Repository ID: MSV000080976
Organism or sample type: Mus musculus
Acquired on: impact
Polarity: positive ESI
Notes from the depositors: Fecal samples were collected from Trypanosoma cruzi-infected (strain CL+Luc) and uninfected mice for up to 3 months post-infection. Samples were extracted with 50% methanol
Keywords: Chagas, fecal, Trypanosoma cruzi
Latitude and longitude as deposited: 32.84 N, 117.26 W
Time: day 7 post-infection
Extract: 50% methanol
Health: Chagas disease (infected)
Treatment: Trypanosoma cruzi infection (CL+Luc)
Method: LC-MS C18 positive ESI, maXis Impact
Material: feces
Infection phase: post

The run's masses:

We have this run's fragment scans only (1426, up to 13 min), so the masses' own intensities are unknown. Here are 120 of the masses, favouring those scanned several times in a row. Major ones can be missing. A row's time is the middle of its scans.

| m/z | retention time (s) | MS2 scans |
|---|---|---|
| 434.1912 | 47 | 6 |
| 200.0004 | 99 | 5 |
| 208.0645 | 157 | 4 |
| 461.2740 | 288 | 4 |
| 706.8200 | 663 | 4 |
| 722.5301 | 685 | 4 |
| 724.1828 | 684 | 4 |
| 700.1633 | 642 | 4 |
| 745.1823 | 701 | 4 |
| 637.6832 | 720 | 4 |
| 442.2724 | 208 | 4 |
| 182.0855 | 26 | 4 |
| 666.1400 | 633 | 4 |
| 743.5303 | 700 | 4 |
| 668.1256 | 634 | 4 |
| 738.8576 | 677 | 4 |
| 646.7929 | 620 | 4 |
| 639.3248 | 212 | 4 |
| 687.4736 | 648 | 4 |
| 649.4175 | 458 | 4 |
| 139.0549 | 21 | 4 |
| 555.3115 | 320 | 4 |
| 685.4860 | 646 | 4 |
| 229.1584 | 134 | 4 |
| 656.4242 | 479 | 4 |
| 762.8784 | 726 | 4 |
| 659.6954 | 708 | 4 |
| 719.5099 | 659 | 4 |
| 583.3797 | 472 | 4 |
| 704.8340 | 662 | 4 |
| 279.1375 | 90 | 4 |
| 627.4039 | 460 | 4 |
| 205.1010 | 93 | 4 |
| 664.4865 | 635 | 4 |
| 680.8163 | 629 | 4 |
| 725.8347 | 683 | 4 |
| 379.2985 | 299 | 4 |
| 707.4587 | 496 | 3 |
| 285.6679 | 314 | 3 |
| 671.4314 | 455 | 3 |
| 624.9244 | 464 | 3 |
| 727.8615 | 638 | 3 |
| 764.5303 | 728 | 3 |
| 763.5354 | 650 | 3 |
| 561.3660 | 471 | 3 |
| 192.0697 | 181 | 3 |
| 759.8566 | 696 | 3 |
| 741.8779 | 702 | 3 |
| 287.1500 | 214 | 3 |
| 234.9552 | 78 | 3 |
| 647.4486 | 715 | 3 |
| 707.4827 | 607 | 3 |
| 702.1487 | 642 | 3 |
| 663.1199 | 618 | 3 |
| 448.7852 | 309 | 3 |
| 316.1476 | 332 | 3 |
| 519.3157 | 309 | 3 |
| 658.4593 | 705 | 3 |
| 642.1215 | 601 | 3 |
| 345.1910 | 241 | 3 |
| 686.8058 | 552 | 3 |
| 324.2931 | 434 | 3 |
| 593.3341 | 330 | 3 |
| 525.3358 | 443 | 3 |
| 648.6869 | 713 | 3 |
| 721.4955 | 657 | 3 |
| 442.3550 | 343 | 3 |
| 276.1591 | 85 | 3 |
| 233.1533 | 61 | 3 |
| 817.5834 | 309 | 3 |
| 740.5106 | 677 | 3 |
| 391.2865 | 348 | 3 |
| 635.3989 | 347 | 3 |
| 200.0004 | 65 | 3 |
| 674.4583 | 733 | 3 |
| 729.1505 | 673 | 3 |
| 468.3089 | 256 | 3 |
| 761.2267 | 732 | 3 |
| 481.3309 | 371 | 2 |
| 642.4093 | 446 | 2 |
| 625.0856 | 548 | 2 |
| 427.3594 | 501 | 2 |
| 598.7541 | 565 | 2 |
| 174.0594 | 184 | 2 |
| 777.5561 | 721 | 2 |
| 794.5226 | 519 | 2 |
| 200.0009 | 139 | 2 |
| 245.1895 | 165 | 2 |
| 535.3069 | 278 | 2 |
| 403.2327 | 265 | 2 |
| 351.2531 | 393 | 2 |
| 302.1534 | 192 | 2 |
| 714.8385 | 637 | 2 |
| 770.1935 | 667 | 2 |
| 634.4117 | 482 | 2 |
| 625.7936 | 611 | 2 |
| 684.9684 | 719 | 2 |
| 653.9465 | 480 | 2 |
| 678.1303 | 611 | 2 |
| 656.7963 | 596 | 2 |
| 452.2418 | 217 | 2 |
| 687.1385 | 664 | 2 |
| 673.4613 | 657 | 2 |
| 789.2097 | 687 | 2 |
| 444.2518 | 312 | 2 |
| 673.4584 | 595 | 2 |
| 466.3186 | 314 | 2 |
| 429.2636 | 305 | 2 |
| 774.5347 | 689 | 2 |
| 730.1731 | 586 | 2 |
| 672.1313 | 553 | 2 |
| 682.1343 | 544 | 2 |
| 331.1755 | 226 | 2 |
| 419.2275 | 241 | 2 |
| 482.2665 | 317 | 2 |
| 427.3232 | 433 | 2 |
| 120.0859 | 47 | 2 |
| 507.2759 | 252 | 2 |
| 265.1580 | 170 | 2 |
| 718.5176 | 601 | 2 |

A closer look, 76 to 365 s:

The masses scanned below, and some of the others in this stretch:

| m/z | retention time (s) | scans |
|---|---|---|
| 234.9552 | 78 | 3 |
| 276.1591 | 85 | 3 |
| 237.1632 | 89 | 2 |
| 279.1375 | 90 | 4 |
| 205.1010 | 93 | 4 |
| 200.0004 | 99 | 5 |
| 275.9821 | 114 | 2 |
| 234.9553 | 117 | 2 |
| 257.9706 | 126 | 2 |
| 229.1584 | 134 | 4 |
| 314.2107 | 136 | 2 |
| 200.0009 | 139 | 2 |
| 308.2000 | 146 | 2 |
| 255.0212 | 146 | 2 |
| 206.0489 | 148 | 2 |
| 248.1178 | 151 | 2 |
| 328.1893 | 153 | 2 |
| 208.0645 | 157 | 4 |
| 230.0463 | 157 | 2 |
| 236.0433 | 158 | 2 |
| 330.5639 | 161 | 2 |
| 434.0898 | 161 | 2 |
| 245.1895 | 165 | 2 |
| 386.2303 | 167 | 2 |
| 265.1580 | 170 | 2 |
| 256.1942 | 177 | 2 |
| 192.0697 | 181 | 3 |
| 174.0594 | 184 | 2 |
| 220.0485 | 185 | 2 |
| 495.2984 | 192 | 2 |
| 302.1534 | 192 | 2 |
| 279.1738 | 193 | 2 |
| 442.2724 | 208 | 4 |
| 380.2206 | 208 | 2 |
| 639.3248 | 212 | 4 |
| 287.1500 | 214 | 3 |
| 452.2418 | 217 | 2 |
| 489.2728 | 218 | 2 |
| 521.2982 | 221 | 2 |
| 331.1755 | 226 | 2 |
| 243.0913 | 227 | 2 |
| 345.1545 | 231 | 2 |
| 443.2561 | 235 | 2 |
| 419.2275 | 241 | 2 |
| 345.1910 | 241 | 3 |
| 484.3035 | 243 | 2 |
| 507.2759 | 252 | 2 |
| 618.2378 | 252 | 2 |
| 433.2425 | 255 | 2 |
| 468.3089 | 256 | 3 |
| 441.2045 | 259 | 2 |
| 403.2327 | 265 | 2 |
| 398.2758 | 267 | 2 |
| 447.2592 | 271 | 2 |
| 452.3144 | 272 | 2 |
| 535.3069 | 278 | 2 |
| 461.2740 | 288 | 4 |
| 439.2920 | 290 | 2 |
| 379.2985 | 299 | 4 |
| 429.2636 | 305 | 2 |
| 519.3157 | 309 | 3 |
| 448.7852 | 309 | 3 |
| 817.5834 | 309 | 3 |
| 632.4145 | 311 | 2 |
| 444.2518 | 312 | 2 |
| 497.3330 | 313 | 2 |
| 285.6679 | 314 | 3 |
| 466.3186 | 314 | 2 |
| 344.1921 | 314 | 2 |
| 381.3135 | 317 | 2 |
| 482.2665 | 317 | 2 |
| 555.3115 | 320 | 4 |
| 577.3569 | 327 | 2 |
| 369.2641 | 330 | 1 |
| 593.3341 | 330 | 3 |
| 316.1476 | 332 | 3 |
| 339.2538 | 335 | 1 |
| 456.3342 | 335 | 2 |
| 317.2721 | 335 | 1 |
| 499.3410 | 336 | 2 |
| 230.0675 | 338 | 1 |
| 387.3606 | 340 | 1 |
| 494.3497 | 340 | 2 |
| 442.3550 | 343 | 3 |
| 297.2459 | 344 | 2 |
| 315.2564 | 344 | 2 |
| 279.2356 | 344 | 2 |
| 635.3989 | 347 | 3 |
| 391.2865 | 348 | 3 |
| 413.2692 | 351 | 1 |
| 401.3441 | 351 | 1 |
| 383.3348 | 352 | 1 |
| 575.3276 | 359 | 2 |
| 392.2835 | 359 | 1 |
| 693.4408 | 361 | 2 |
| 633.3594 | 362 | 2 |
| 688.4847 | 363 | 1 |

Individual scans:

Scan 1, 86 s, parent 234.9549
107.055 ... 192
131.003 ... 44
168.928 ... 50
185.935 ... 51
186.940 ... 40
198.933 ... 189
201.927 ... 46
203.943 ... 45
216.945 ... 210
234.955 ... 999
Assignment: Reads as inorganic or metal-containing ion. Confidence 0.80.

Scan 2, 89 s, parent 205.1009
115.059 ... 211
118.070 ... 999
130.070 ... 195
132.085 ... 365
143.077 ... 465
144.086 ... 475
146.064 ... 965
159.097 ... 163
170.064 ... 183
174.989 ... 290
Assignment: Likely formula C11H12N2O2 ([M+H]+, ion C11H13N2O2+). Some main peaks are unassigned, so the spectrum may be mixed.

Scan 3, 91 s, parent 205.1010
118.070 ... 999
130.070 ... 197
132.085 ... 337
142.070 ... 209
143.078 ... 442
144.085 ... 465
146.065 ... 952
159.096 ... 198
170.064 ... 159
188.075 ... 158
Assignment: Likely formula C11H12N2O2 ([M+H]+, ion C11H13N2O2+). Some main peaks are unassigned, so the spectrum may be mixed.

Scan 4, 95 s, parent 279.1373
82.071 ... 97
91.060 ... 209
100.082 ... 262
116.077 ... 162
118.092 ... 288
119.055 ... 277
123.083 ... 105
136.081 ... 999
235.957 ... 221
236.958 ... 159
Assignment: Ion formula probably C14H19N2O4+. This scan alone may not settle the call. Some main peaks are unassigned, so the spectrum may be mixed.

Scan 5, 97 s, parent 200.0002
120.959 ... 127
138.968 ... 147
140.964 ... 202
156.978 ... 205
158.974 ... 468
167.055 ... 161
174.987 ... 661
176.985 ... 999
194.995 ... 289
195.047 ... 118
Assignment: Reads as inorganic or metal-containing ion. Confidence 0.80.

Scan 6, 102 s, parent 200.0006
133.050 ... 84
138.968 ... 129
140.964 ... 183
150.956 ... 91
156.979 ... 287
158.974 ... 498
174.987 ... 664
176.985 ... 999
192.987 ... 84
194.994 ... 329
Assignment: Reads as inorganic or metal-containing ion. Confidence 0.80.

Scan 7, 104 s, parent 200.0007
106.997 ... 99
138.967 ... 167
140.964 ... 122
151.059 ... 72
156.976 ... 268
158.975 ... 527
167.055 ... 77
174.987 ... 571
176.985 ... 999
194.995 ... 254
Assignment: Reads as inorganic or metal-containing ion. Confidence 0.80.

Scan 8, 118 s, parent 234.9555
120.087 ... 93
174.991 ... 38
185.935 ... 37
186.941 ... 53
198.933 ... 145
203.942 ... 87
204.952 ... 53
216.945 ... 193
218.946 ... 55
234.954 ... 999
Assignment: Reads as inorganic or metal-containing ion. Confidence 0.80.

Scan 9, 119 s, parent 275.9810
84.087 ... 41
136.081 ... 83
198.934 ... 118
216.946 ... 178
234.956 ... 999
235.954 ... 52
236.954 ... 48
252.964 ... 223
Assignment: Reads as inorganic or metal-containing ion. Confidence 0.80.

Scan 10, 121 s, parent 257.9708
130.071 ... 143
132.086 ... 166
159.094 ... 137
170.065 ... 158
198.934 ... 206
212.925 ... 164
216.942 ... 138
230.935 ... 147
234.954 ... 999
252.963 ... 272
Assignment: Reads as inorganic or metal-containing ion. Confidence 0.80.

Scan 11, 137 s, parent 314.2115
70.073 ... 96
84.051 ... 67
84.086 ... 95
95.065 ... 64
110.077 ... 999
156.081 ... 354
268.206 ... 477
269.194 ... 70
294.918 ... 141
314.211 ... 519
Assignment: Ion formula probably C15H28N3O4+. This scan alone may not settle the call.

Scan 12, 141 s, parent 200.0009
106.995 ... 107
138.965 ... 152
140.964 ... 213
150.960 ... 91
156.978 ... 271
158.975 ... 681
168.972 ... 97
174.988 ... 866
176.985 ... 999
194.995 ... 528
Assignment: Reads as inorganic or metal-containing ion. Confidence 0.80.

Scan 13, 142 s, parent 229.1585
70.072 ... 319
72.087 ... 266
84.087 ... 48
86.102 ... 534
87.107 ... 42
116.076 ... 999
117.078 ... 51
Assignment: Ion formula probably C16H21O+. May be an in-source fragment. Some main peaks are unassigned, so the spectrum may be mixed.

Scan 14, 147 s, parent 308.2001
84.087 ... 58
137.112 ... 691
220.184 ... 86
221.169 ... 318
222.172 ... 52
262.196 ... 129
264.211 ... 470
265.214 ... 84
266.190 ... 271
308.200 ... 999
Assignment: Ion formula probably C16H26N3O3+. This scan alone may not settle the call.

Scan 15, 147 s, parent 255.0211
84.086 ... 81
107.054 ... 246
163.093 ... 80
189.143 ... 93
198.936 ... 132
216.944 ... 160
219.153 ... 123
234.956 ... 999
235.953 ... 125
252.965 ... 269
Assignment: Reads as inorganic or metal-containing ion. Confidence 0.80.

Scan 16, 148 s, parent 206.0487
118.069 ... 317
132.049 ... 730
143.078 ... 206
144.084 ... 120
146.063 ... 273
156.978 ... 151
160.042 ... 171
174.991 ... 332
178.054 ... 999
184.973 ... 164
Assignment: Neutral losses: CO to 178.054, CH2O2 to 160.042, C2H2O3 to 132.049.

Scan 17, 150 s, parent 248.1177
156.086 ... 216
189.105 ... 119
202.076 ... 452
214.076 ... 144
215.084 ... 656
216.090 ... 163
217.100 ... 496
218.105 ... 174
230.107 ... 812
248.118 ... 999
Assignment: Neutral losses: H2O to 230.107, C2H6O to 202.076.

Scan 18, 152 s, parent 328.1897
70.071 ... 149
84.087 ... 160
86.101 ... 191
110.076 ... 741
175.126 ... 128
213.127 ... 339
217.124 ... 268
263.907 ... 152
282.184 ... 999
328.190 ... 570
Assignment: Ion formula probably C15H26N3O5+. This scan alone may not settle the call.

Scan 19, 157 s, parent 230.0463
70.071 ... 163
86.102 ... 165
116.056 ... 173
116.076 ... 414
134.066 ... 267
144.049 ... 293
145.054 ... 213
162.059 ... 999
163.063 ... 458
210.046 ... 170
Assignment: Ion formula probably C7H13NNaO4S+. This ion alone may not settle the call.

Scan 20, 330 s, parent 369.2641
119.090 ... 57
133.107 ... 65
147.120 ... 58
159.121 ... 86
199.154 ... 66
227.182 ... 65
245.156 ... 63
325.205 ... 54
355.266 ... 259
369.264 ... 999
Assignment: Ion formula probably C21H37O5+. This ion alone may not settle the call.

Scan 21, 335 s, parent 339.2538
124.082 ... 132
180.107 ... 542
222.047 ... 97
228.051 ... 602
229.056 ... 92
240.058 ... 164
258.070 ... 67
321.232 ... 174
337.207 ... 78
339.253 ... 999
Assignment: The ion is C18H36NaO4+. This ion alone may not settle the call. Some main peaks are unassigned, so the spectrum may be mixed.

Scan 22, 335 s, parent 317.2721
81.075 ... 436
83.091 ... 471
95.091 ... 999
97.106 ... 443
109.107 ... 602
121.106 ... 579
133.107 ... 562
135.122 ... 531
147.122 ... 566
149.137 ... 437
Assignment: Likely formula C18H36O4 ([M+H]+, ion C18H37O4+). Some main peaks are unassigned, so the spectrum may be mixed.

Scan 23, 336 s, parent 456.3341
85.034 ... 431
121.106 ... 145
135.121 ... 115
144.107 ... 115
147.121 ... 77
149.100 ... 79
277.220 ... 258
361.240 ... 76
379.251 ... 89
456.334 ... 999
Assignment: Ion formula probably C25H46NO6+.

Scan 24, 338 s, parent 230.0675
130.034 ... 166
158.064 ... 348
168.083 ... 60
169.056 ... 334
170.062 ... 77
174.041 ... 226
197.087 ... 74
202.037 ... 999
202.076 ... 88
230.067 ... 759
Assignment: Formula candidates: C10H16NOS2+, score 0.39. Neutral losses: C2H4 to 202.037.

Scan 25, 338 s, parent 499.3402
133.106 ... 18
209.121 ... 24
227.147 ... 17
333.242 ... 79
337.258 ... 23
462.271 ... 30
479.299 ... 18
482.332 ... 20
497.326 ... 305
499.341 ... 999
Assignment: Ion formula probably C29H48NaO5+. This scan alone may not settle the call.

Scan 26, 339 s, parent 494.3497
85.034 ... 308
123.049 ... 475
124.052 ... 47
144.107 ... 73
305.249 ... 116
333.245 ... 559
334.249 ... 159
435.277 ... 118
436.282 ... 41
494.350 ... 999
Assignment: Ion formula probably C28H48NO6+. This scan alone may not settle the call.

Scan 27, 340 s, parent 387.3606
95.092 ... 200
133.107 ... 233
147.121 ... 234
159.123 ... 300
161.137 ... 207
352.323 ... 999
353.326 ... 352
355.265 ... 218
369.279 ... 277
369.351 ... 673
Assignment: Ion formula probably C22H47N2O3+. This scan alone may not settle the call. Some main peaks are unassigned, so the spectrum may be mixed.

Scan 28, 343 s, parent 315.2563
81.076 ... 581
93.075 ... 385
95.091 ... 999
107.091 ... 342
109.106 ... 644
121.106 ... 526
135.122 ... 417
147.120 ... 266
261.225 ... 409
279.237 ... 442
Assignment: Likely formula C18H34O4 ([M+H]+, ion C18H35O4+). Some main peaks are unassigned, so the spectrum may be mixed.

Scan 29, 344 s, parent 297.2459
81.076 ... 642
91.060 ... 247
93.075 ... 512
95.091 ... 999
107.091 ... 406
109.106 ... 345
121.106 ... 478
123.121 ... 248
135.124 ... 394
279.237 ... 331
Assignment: Appears at about the same time as scan 28, and together they fit one molecule, C18H34O4, as [M+H]+ there and [M+H-H2O]+ here. So this ion is probably C18H33O3+.

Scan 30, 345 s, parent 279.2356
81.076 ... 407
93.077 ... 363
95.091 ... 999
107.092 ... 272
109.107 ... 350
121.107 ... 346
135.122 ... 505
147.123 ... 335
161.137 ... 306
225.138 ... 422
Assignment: Comes out with scan 28, and together they fit one molecule, C18H34O4, as [M+H]+ there and [M+H-2H2O]+ here. The ion is then C18H31O2+.

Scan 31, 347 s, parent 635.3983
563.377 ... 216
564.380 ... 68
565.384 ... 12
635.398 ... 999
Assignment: Likely formula C30H60O12 ([M+Na]+, ion C30H60NaO12+). This ion alone may not settle the call. Confidence 0.77.

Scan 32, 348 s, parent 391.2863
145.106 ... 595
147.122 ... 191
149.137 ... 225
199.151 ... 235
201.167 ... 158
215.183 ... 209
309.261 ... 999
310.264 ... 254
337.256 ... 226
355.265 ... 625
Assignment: Likely formula C24H38O4 ([M+H]+, ion C24H39O4+). Confidence 0.87. Class: Steroids and steroid derivatives. This scan alone may not settle the call.
Peak formulas, by exact mass: 199.151: C15H19+; 215.183: C16H23+; 309.261: C23H33+; 337.256: C24H33O+; 355.265: C24H35O2+

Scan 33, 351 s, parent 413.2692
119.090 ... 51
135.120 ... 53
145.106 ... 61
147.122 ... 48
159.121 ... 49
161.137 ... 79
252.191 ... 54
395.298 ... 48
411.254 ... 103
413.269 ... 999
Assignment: Appears at about the same time as scan 32, and the two masses fit one molecule, C24H38O4, as [M+H]+ there and [M+Na]+ here. Going by this scan only: Ion formula probably C26H37O4+.

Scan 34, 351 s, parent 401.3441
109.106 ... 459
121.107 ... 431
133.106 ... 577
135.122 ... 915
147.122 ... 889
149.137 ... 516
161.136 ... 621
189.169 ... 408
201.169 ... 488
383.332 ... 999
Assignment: The ion is C27H45O2+. Some main peaks are unassigned, so the spectrum may be mixed.

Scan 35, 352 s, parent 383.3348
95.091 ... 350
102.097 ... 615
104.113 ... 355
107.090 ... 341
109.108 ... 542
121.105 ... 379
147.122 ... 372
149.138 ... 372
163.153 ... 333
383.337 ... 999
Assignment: The ion is C27H43O+. Some main peaks are unassigned, so the spectrum may be mixed.

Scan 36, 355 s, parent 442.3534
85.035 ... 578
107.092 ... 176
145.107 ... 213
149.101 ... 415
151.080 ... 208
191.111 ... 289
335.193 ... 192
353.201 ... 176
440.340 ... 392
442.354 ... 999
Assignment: Ion formula probably C25H48NO5+. This scan alone may not settle the call. Some main peaks are unassigned, so the spectrum may be mixed.

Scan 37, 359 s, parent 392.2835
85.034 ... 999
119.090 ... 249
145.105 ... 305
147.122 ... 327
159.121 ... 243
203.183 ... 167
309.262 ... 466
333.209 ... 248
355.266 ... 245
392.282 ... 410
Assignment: Ion formula probably C23H38NO4+. This scan alone may not settle the call. Some main peaks are unassigned, so the spectrum may be mixed.

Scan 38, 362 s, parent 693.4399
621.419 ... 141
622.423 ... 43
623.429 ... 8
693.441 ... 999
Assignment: Likely formula C33H66O13 ([M+Na]+, ion C33H66NaO13+). This ion alone may not settle the call. Confidence 0.83.

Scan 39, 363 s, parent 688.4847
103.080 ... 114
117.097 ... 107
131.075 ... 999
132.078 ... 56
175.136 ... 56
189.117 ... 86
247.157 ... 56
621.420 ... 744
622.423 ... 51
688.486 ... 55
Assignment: Comes out with scan 38, and together they fit one molecule, C33H66O13, as [M+Na]+ there and [M+NH4]+ here. So this ion is probably C33H70NO13+.
Peak formulas, by exact mass: 247.157: C12H23O5+; 621.420: C32H61O11+; 688.486: C33H70NO13+ precursor

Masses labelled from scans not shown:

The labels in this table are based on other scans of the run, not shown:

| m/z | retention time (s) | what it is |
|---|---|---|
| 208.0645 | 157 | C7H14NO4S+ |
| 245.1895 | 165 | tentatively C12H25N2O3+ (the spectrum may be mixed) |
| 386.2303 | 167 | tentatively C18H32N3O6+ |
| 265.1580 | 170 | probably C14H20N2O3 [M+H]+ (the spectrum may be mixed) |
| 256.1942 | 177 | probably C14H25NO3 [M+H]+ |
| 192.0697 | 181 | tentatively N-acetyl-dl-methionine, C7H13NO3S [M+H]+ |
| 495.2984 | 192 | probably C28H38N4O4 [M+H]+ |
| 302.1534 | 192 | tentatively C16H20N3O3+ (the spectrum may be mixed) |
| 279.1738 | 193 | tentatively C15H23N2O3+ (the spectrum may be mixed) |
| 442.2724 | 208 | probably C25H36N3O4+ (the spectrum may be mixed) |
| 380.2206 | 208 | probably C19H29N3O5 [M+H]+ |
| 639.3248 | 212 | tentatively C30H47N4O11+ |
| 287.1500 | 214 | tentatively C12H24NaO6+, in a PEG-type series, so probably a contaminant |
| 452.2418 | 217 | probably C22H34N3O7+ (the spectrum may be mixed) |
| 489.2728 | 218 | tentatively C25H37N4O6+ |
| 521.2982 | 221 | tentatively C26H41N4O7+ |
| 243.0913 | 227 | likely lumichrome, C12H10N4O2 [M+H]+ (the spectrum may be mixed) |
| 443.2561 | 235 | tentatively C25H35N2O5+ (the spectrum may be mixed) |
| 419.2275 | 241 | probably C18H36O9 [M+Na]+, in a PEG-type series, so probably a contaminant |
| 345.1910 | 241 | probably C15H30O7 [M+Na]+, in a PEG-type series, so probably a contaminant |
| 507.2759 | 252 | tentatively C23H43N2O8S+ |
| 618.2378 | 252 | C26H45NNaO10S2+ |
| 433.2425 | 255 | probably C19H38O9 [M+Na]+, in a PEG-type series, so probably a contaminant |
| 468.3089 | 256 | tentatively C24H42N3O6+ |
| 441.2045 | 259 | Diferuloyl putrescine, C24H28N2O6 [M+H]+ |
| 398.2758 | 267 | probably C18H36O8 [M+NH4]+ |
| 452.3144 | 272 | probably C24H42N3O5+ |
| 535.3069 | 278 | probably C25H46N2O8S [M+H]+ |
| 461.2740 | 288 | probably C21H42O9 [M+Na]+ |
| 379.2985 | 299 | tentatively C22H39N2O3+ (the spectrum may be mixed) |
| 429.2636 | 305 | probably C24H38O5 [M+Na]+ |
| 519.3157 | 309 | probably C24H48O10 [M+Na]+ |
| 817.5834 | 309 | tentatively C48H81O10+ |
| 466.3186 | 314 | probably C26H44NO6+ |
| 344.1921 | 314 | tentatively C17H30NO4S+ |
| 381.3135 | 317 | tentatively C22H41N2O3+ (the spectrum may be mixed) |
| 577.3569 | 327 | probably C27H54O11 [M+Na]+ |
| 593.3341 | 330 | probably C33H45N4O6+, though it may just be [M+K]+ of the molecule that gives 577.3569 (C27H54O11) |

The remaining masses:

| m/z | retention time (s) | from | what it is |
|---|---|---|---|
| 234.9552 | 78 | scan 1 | probably an inorganic or metal-containing ion |
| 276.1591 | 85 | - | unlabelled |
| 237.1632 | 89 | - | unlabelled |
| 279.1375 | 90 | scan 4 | tentatively C14H19N2O4+ (the spectrum may be mixed) |
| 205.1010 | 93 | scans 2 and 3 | probably C11H12N2O2 [M+H]+ (the spectrum may be mixed) |
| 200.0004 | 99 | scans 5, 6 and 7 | probably an inorganic or metal-containing ion |
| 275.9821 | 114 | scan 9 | probably an inorganic or metal-containing ion |
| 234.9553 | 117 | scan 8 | probably an inorganic or metal-containing ion |
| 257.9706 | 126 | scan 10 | probably an inorganic or metal-containing ion |
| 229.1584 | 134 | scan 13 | tentatively C16H21O+ (the spectrum may be mixed) |
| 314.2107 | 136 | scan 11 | tentatively C15H28N3O4+ |
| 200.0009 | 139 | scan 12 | probably an inorganic or metal-containing ion |
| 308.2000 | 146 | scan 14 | tentatively C16H26N3O3+ |
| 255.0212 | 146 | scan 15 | probably an inorganic or metal-containing ion |
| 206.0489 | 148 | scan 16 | unlabelled |
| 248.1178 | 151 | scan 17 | unlabelled |
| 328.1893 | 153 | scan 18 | tentatively C15H26N3O5+ |
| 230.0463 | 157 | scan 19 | tentatively C7H13NNaO4S+ |
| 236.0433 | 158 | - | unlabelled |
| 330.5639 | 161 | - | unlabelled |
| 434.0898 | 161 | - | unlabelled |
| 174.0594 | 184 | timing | probably [M+H-H2O]+ of the molecule that gives 192.0697 (tentatively N-acetyl-dl-methionine) |
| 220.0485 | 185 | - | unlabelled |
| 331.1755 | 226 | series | likely an ethoxylated polymer, in a series 44.026 Da apart in neutral mass |
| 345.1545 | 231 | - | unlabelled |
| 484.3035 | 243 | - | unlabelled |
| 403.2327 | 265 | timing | probably [M+Na]+ of the molecule that gives 398.2758 (C18H36O8) |
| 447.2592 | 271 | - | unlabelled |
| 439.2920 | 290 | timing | probably [M+H]+ of the molecule that gives 461.2740 (C21H42O9) |
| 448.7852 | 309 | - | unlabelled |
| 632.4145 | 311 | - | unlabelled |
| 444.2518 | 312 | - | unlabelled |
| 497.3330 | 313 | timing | probably [M+H]+ of the molecule that gives 519.3157 (C24H48O10) |
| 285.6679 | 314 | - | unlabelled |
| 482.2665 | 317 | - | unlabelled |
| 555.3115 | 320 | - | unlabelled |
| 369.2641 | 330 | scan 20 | tentatively C21H37O5+ |
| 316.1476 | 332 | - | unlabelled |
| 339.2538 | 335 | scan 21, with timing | probably [M+Na]+ of the molecule that gives 317.2721 (C18H36O4) |
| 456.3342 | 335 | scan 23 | tentatively C25H46NO6+ |
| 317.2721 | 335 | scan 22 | probably C18H36O4 [M+H]+ (the spectrum may be mixed) |
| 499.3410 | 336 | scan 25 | tentatively C29H48NaO5+ |
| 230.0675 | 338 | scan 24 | unlabelled |
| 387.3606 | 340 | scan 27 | tentatively C22H47N2O3+ (the spectrum may be mixed) |
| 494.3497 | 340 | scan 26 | tentatively C28H48NO6+ |
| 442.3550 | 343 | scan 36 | tentatively C25H48NO5+ (the spectrum may be mixed) |
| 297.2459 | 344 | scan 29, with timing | probably [M+H-H2O]+ of the molecule that gives 315.2564 (C18H34O4) |
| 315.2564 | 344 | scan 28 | probably C18H34O4 [M+H]+ (the spectrum may be mixed) |
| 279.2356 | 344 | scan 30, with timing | probably [M+H-2H2O]+ of the molecule that gives 315.2564 (C18H34O4) |
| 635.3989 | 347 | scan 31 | probably C30H60O12 [M+Na]+ |
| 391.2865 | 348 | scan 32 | probably C24H38O4 [M+H]+ |
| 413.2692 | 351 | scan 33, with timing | tentatively C26H37O4+, though it may just be [M+Na]+ of the molecule that gives 391.2865 (C24H38O4) |
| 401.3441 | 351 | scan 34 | probably C27H45O2+ (the spectrum may be mixed) |
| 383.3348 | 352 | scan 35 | probably C27H43O+ (the spectrum may be mixed) |
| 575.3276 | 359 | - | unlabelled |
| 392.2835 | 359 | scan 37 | tentatively C23H38NO4+ (the spectrum may be mixed) |
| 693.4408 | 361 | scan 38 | probably C33H66O13 [M+Na]+ |
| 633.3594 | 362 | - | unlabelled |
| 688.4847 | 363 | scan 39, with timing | probably [M+NH4]+ of the molecule that gives 693.4408 (C33H66O13) |

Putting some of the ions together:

- At 181 s, 2 masses probably come from one molecule, tentatively N-acetyl-dl-methionine (C7H13NO3S): 192.0697 [M+H]+ and 174.0594 [M+H-H2O]+.
- At 267 s, 2 masses probably come from one molecule, C18H36O8: 398.2758 [M+NH4]+ and 403.2327 [M+Na]+.
- At 288 s, 2 masses probably come from one molecule, C21H42O9: 461.2740 [M+Na]+ and 439.2920 [M+H]+.
- At 309 s, 2 masses probably come from one molecule, C24H48O10: 519.3157 [M+Na]+ and 497.3330 [M+H]+.
- At 335 s, 2 masses probably come from one molecule, C18H36O4: 317.2721 [M+H]+ and 339.2538 [M+Na]+.
- At 344 s, 3 masses probably come from one molecule, C18H34O4: 315.2564 [M+H]+, 297.2459 [M+H-H2O]+ and 279.2356 [M+H-2H2O]+.
- At 361 s, 2 masses probably come from one molecule, C33H66O13: 693.4408 [M+Na]+ and 688.4847 [M+NH4]+.